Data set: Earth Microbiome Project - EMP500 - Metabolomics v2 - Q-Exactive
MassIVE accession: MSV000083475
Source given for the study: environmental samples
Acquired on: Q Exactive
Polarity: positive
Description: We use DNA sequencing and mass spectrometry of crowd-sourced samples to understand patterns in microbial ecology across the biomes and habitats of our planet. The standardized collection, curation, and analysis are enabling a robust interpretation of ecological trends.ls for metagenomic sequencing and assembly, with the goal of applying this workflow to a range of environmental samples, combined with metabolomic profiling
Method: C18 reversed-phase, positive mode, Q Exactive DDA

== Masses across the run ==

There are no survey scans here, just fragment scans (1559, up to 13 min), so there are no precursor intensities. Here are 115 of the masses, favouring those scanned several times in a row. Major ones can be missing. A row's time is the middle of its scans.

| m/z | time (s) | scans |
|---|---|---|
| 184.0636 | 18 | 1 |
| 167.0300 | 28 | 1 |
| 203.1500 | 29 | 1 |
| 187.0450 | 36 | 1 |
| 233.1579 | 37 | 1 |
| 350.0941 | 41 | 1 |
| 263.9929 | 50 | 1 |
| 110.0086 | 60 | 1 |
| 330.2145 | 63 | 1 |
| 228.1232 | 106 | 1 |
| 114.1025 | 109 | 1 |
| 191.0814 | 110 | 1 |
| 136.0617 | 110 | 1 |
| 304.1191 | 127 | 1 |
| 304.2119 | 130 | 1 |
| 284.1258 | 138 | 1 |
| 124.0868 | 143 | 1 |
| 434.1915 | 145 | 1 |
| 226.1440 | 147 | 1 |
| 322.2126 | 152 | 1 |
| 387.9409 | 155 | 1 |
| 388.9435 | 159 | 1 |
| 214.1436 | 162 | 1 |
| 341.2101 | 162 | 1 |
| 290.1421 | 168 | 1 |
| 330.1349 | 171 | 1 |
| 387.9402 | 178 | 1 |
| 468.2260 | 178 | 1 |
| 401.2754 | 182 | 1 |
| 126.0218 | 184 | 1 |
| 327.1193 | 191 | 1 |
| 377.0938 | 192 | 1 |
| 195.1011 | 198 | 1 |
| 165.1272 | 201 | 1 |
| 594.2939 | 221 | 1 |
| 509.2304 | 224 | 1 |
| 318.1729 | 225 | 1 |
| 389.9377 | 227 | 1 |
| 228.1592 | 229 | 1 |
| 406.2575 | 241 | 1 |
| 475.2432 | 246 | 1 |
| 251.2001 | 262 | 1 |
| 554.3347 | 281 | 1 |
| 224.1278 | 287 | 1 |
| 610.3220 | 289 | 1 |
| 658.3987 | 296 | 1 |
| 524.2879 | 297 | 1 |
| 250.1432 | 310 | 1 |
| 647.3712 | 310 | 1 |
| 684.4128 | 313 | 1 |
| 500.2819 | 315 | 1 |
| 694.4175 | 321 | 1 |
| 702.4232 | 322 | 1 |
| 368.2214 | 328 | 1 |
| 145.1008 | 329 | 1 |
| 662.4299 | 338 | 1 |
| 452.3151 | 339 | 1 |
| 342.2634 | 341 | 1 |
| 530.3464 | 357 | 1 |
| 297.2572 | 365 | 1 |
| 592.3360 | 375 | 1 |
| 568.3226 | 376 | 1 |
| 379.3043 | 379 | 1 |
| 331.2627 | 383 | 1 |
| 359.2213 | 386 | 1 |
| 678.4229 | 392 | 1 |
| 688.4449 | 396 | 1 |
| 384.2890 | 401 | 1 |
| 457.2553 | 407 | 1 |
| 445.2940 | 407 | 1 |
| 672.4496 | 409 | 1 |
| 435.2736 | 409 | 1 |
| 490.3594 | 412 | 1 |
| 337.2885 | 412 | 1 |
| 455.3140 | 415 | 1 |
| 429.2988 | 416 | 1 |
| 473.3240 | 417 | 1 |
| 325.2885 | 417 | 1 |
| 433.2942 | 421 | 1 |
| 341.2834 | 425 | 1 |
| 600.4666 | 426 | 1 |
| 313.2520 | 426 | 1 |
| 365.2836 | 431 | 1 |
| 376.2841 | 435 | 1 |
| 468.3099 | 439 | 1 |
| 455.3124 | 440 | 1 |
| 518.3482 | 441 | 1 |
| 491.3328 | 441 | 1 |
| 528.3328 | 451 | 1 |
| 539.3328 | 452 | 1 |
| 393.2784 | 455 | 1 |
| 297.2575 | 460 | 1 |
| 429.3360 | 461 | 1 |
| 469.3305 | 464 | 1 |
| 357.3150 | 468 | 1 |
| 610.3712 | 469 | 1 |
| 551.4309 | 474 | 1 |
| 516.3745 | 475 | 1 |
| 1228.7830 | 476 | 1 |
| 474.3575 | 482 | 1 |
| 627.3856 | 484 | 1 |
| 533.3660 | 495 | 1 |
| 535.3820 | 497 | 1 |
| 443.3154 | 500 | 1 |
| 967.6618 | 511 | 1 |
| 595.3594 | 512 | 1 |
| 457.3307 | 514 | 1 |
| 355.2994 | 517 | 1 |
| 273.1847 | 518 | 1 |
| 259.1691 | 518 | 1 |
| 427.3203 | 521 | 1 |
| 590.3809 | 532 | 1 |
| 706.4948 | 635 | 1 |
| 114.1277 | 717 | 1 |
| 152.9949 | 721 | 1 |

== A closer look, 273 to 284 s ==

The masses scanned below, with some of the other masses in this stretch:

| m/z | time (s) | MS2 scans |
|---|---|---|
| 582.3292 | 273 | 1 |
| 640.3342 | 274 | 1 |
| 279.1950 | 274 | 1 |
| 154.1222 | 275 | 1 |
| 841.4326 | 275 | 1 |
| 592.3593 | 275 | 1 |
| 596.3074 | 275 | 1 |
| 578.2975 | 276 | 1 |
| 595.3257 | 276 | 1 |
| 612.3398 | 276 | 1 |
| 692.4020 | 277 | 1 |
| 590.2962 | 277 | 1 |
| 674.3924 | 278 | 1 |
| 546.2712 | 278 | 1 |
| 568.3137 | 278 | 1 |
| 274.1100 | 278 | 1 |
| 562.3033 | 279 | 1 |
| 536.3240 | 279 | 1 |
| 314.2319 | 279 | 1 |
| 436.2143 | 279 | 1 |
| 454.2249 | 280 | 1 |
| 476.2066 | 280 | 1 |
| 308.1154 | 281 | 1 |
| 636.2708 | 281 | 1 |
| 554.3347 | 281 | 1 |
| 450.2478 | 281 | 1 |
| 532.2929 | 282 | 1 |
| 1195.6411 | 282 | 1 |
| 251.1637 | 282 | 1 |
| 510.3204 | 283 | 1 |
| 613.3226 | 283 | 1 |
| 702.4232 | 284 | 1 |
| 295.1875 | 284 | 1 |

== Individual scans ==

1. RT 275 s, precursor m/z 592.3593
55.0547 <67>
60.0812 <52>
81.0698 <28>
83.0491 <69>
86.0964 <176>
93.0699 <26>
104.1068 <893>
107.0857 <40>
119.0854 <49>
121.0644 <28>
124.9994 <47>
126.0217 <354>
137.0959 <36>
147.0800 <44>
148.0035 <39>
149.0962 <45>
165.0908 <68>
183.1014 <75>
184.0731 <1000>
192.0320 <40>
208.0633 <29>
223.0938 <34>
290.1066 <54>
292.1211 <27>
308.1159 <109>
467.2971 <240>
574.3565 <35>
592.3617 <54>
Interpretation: Tentative composition C29H55NO9P+. Confidence 0.60.

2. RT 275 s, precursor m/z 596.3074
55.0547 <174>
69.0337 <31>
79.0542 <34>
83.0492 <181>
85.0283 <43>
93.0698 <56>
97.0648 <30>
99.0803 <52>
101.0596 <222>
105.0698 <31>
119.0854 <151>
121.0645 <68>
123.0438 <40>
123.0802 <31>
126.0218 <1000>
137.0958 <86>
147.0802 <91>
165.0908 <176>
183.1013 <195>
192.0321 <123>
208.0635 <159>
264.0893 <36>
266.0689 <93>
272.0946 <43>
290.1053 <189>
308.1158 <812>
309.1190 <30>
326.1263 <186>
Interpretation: Fragments with one fitting formula: 137.0958 C9H13O+, 119.0854 C9H11+, 101.0596 C5H9O2+, 83.0492 C5H7O+, 55.0547 C4H7+. Formula: undetermined. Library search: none.

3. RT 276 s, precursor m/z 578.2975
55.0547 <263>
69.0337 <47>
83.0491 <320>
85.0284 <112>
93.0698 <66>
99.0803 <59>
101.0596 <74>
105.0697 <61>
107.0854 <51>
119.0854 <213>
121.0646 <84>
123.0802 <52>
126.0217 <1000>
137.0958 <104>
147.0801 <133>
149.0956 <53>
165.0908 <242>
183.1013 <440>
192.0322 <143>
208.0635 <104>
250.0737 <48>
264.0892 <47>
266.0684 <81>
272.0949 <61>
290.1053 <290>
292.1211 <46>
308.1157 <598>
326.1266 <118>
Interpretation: Fragments with one fitting formula: 137.0958 C9H13O+, 119.0854 C9H11+, 85.0284 C4H5O2+, 83.0491 C5H7O+, 55.0547 C4H7+. Tentative formulas, best first: C27H48NO10S+, score 0.35. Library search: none.

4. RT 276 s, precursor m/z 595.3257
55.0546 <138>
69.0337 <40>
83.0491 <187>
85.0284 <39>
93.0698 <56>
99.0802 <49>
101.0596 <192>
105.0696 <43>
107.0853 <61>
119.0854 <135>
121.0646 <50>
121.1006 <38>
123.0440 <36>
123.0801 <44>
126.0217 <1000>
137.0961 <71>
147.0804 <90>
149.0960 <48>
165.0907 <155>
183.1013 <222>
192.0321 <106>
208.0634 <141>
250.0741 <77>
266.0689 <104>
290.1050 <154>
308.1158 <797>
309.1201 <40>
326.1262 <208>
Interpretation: Fragments with one fitting formula: 137.0961 C9H13O+, 119.0854 C9H11+, 101.0596 C5H9O2+, 83.0491 C5H7O+, 55.0546 C4H7+. Tentative formulas, best first: C27H51N2O10S+, score 0.42. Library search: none.

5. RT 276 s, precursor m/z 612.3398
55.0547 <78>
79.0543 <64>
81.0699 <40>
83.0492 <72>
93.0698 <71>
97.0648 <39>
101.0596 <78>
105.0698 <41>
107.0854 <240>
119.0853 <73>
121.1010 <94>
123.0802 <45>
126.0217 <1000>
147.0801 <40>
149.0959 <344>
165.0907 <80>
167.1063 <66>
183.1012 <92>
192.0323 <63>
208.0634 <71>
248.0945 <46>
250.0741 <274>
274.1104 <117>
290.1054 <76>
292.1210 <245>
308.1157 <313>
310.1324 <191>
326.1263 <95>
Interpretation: Fragments with one fitting formula: 149.0959 C10H13O+, 119.0853 C9H11+, 107.0854 C8H11+, 101.0596 C5H9O2+, 55.0547 C4H7+. Formula: undetermined. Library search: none.

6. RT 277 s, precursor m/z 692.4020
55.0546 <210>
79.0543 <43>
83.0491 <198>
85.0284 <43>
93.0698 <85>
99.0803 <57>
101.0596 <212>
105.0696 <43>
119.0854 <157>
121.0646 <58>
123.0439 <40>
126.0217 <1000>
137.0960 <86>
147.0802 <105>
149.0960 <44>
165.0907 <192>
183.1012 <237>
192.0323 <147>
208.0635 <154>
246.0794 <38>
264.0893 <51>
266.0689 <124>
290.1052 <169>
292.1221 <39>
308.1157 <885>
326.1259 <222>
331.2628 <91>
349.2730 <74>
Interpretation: Fragments with one fitting formula: 137.0960 C9H13O+, 119.0854 C9H11+, 101.0596 C5H9O2+, 83.0491 C5H7O+, 55.0546 C4H7+. Formula: undetermined. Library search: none.

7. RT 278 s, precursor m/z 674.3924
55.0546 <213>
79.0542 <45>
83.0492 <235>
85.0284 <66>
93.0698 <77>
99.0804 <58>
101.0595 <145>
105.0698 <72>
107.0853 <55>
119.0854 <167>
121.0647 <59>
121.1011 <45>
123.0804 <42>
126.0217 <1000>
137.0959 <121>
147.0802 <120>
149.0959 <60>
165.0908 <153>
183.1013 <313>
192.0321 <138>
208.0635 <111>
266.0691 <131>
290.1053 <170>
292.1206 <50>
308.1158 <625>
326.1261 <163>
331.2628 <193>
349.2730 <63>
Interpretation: Fragments with one fitting formula: 137.0959 C9H13O+, 119.0854 C9H11+, 101.0595 C5H9O2+, 83.0492 C5H7O+, 55.0546 C4H7+. Formula: undetermined. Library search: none.

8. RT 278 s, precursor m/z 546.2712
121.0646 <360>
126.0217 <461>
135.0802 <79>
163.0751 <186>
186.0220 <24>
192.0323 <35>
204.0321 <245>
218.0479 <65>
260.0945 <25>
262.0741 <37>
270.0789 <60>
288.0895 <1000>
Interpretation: Fragments with one fitting formula: 135.0802 C9H11O+, 121.0646 C8H9O+. Tentative formulas, best first: C26H44NO9S+, score 0.45. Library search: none.

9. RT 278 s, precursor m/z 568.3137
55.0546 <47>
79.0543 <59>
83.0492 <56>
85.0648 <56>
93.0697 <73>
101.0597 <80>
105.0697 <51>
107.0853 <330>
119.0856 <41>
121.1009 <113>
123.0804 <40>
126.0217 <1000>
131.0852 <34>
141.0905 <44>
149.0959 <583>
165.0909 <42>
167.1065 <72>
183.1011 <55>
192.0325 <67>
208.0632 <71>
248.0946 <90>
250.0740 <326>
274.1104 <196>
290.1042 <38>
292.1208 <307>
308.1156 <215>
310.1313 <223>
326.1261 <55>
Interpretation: Tentative composition C26H50NO10S+. Another ion of the same compound would help confirm this. Confidence 0.66.

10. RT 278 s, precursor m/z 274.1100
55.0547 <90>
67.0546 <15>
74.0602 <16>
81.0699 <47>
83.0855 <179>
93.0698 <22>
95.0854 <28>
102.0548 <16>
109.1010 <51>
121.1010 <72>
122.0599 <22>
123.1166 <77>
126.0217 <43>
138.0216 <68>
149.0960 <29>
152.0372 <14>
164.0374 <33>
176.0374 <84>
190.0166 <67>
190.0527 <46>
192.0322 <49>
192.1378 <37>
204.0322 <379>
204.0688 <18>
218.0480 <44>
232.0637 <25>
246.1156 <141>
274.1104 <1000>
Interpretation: Mass differences fit CO to 246.1156, C4H8 to 218.0480. Tentative formulas, best first: C12H20NO4S+, score 0.58. Top candidate: [M+H]+ of C12H19NO4S. If C12H20NO4S+: peaks explained: 246.1156 C11H20NO3S+, 204.0322 C7H10NO4S+, 176.0374 C6H10NO3S+, 138.0216 C3H8NO3S+, 83.0855 C6H11+, 55.0547 C4H7+. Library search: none.

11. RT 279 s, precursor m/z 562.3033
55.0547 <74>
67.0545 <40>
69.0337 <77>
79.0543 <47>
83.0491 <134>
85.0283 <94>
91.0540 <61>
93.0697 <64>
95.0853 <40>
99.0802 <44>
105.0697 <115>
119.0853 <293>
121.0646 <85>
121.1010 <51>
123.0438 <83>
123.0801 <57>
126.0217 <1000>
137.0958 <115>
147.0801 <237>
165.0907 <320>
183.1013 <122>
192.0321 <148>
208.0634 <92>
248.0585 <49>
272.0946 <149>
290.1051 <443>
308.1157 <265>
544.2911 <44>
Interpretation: Tentative composition C27H48NO9S+. Confidence 0.76.

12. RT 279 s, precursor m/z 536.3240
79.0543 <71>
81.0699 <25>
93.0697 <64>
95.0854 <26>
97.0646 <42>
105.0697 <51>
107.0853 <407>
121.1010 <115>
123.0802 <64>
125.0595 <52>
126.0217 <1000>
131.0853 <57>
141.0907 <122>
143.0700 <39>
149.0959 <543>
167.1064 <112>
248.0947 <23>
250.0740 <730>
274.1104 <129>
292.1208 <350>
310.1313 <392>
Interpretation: Fragments with one fitting formula: 149.0959 C10H13O+, 141.0907 C8H13O2+, 123.0802 C8H11O+, 107.0853 C8H11+, 79.0543 C6H7+. Tentative formulas, best first: C26H50NO8S+, score 0.82. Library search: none.

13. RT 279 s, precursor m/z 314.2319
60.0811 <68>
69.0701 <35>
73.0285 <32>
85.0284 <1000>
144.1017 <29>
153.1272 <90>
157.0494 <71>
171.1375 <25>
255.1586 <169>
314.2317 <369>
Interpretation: Lipid CAR 10:1 (C17H32NO4, [M]+), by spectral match.

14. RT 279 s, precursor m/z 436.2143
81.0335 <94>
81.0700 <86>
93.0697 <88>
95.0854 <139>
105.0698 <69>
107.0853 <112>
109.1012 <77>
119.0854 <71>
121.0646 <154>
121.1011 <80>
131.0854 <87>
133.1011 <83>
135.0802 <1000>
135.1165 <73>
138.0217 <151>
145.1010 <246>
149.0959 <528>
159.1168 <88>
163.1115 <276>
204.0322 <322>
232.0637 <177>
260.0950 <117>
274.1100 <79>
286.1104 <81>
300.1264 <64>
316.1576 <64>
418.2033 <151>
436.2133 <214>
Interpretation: Mass differences fit H2O to 418.2033. Tentative composition C23H34NO5S+. Confidence 0.73.

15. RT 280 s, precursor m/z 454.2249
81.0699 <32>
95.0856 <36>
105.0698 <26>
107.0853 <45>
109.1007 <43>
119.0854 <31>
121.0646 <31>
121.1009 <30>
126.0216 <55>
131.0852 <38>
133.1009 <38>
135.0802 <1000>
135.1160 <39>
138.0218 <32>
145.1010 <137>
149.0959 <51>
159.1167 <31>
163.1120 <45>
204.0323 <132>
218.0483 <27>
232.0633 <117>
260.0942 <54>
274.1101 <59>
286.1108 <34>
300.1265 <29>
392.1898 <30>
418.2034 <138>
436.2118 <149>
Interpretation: Mass differences fit 2 H2O to 418.2034. Fragments: 418.2034 C23H32NO4S+, 145.1010 C11H13+, 135.0802 C9H11O+. Tentative composition C23H36NO6S+. Confidence 0.85.

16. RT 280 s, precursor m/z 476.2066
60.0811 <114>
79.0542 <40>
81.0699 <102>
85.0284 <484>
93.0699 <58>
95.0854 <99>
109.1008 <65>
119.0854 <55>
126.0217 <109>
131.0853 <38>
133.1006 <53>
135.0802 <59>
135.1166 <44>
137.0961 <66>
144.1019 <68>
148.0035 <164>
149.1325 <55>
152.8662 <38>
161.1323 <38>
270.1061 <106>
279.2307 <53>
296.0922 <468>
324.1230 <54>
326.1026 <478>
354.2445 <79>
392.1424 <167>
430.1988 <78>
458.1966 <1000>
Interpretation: Mass differences fit H2O to 458.1966. Tentative composition C23H35NNaO6S+. Another ion of the same compound would help confirm this. Confidence 0.84.

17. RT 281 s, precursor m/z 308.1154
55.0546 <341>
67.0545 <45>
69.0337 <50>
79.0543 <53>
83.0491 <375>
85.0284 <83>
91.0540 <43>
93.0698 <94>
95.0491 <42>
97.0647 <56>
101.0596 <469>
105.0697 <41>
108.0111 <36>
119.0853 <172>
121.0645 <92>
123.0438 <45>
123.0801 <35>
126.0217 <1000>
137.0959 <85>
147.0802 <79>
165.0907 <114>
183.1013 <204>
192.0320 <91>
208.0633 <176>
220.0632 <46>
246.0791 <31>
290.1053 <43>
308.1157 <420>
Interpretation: Tentative composition C12H22NO6S+. Confidence 0.56.

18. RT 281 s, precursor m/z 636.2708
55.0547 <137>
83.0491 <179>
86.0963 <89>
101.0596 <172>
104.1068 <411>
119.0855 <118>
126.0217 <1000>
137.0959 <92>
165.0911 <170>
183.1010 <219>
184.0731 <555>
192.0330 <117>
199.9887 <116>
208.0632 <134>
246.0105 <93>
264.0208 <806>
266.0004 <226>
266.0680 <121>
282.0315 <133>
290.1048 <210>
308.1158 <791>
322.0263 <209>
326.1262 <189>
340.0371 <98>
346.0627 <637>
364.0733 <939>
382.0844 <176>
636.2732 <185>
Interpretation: Fragments with one fitting formula: 165.0911 C10H13O2+, 104.1068 C5H14NO+, 101.0596 C5H9O2+, 83.0491 C5H7O+, 55.0547 C4H7+. Possible markers: 104.1068 (choline). Formula: undetermined. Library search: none.

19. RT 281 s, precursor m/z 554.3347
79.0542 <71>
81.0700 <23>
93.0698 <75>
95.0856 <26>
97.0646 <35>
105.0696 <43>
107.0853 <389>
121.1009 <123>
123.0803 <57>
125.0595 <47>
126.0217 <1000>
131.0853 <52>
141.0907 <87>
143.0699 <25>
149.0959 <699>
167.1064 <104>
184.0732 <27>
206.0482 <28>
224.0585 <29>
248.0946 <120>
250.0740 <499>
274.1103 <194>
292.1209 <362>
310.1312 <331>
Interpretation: Fragments with one fitting formula: 149.0959 C10H13O+, 141.0907 C8H13O2+, 107.0853 C8H11+, 93.0698 C7H9+, 79.0542 C6H7+. Tentative formulas, best first: C26H52NO9S+, score 0.36. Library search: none.

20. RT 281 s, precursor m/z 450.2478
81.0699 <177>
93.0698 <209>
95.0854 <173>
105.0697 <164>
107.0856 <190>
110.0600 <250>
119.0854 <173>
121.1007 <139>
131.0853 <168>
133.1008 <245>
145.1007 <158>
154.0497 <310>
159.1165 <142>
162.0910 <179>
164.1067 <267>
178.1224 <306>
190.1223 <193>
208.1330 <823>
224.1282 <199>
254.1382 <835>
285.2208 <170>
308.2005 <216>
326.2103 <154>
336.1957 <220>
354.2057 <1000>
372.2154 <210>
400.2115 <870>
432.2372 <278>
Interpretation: Fragment formulas: 400.2115 C23H30NO5+, 354.2057 C22H28NO3+. C24H36NO7+; most likely C24H35NO7 as [M+H]+. No structure assigned. Confidence 0.82.

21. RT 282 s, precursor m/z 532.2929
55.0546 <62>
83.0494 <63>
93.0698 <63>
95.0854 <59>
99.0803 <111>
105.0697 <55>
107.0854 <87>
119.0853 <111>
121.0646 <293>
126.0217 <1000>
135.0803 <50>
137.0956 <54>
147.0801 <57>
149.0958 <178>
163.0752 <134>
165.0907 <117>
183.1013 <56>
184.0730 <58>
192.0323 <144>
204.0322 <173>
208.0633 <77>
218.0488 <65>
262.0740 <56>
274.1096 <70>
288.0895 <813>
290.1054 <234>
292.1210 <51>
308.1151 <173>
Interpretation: Fragments: 290.1054 C12H20NO5S+, 288.0895 C12H18NO5S+, 126.0217 C2H8NO3S+, 121.0646 C8H9O+. Composition C26H46NO8S+; not identified further. Confidence 0.94.

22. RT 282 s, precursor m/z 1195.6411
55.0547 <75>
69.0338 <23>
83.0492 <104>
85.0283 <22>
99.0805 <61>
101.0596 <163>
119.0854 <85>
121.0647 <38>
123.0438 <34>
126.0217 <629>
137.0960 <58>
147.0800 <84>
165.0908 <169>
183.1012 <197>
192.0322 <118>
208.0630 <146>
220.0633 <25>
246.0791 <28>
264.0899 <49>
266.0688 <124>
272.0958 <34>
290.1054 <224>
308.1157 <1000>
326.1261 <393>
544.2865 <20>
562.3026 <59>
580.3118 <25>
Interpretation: Fragments with one fitting formula: 119.0854 C9H11+, 101.0596 C5H9O2+, 99.0805 C6H11O+, 83.0492 C5H7O+, 55.0547 C4H7+. Formula: undetermined. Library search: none.

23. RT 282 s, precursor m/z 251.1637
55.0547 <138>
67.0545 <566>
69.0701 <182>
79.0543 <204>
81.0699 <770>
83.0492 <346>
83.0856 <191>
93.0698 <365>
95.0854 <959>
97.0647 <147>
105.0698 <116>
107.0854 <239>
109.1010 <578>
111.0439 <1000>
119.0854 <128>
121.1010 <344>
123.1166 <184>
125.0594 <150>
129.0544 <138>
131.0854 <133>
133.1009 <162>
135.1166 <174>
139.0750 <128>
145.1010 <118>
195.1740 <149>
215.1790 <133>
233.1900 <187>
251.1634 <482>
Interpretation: Composition C15H23O3+; not identified further. Confidence 1.00.

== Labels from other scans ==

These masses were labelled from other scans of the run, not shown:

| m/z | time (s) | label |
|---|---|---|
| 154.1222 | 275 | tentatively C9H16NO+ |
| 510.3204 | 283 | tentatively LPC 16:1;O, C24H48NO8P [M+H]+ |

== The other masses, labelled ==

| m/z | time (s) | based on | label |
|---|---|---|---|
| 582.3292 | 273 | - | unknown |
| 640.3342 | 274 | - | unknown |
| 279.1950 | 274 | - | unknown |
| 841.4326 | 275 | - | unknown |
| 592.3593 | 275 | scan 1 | tentatively C29H55NO9P+ |
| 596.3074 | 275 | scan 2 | unknown |
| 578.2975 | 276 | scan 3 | unknown |
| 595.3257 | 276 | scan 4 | unknown |
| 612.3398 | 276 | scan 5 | unknown |
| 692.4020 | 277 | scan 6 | unknown |
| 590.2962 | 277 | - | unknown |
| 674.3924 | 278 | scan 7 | unknown |
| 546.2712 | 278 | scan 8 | unknown |
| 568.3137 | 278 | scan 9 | tentatively C26H50NO10S+ |
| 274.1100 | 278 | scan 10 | unknown |
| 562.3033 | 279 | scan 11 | tentatively C27H48NO9S+ |
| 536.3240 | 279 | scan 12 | unknown |
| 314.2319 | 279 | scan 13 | putatively CAR 10:1, C17H32NO4 [M]+ |
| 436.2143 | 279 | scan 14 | tentatively C23H34NO5S+ |
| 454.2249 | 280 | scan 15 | tentatively C23H36NO6S+ |
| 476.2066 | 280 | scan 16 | tentatively C23H35NNaO6S+ |
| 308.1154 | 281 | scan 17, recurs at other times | tentatively C12H22NO6S+ (perhaps background, or a peak's tail) |
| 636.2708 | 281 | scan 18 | unknown |
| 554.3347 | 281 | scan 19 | unknown |
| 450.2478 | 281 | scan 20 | probably C24H35NO7 [M+H]+ |
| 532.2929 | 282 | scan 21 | C26H46NO8S+ |
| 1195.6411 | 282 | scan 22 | unknown |
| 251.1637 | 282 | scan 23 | C15H23O3+ |
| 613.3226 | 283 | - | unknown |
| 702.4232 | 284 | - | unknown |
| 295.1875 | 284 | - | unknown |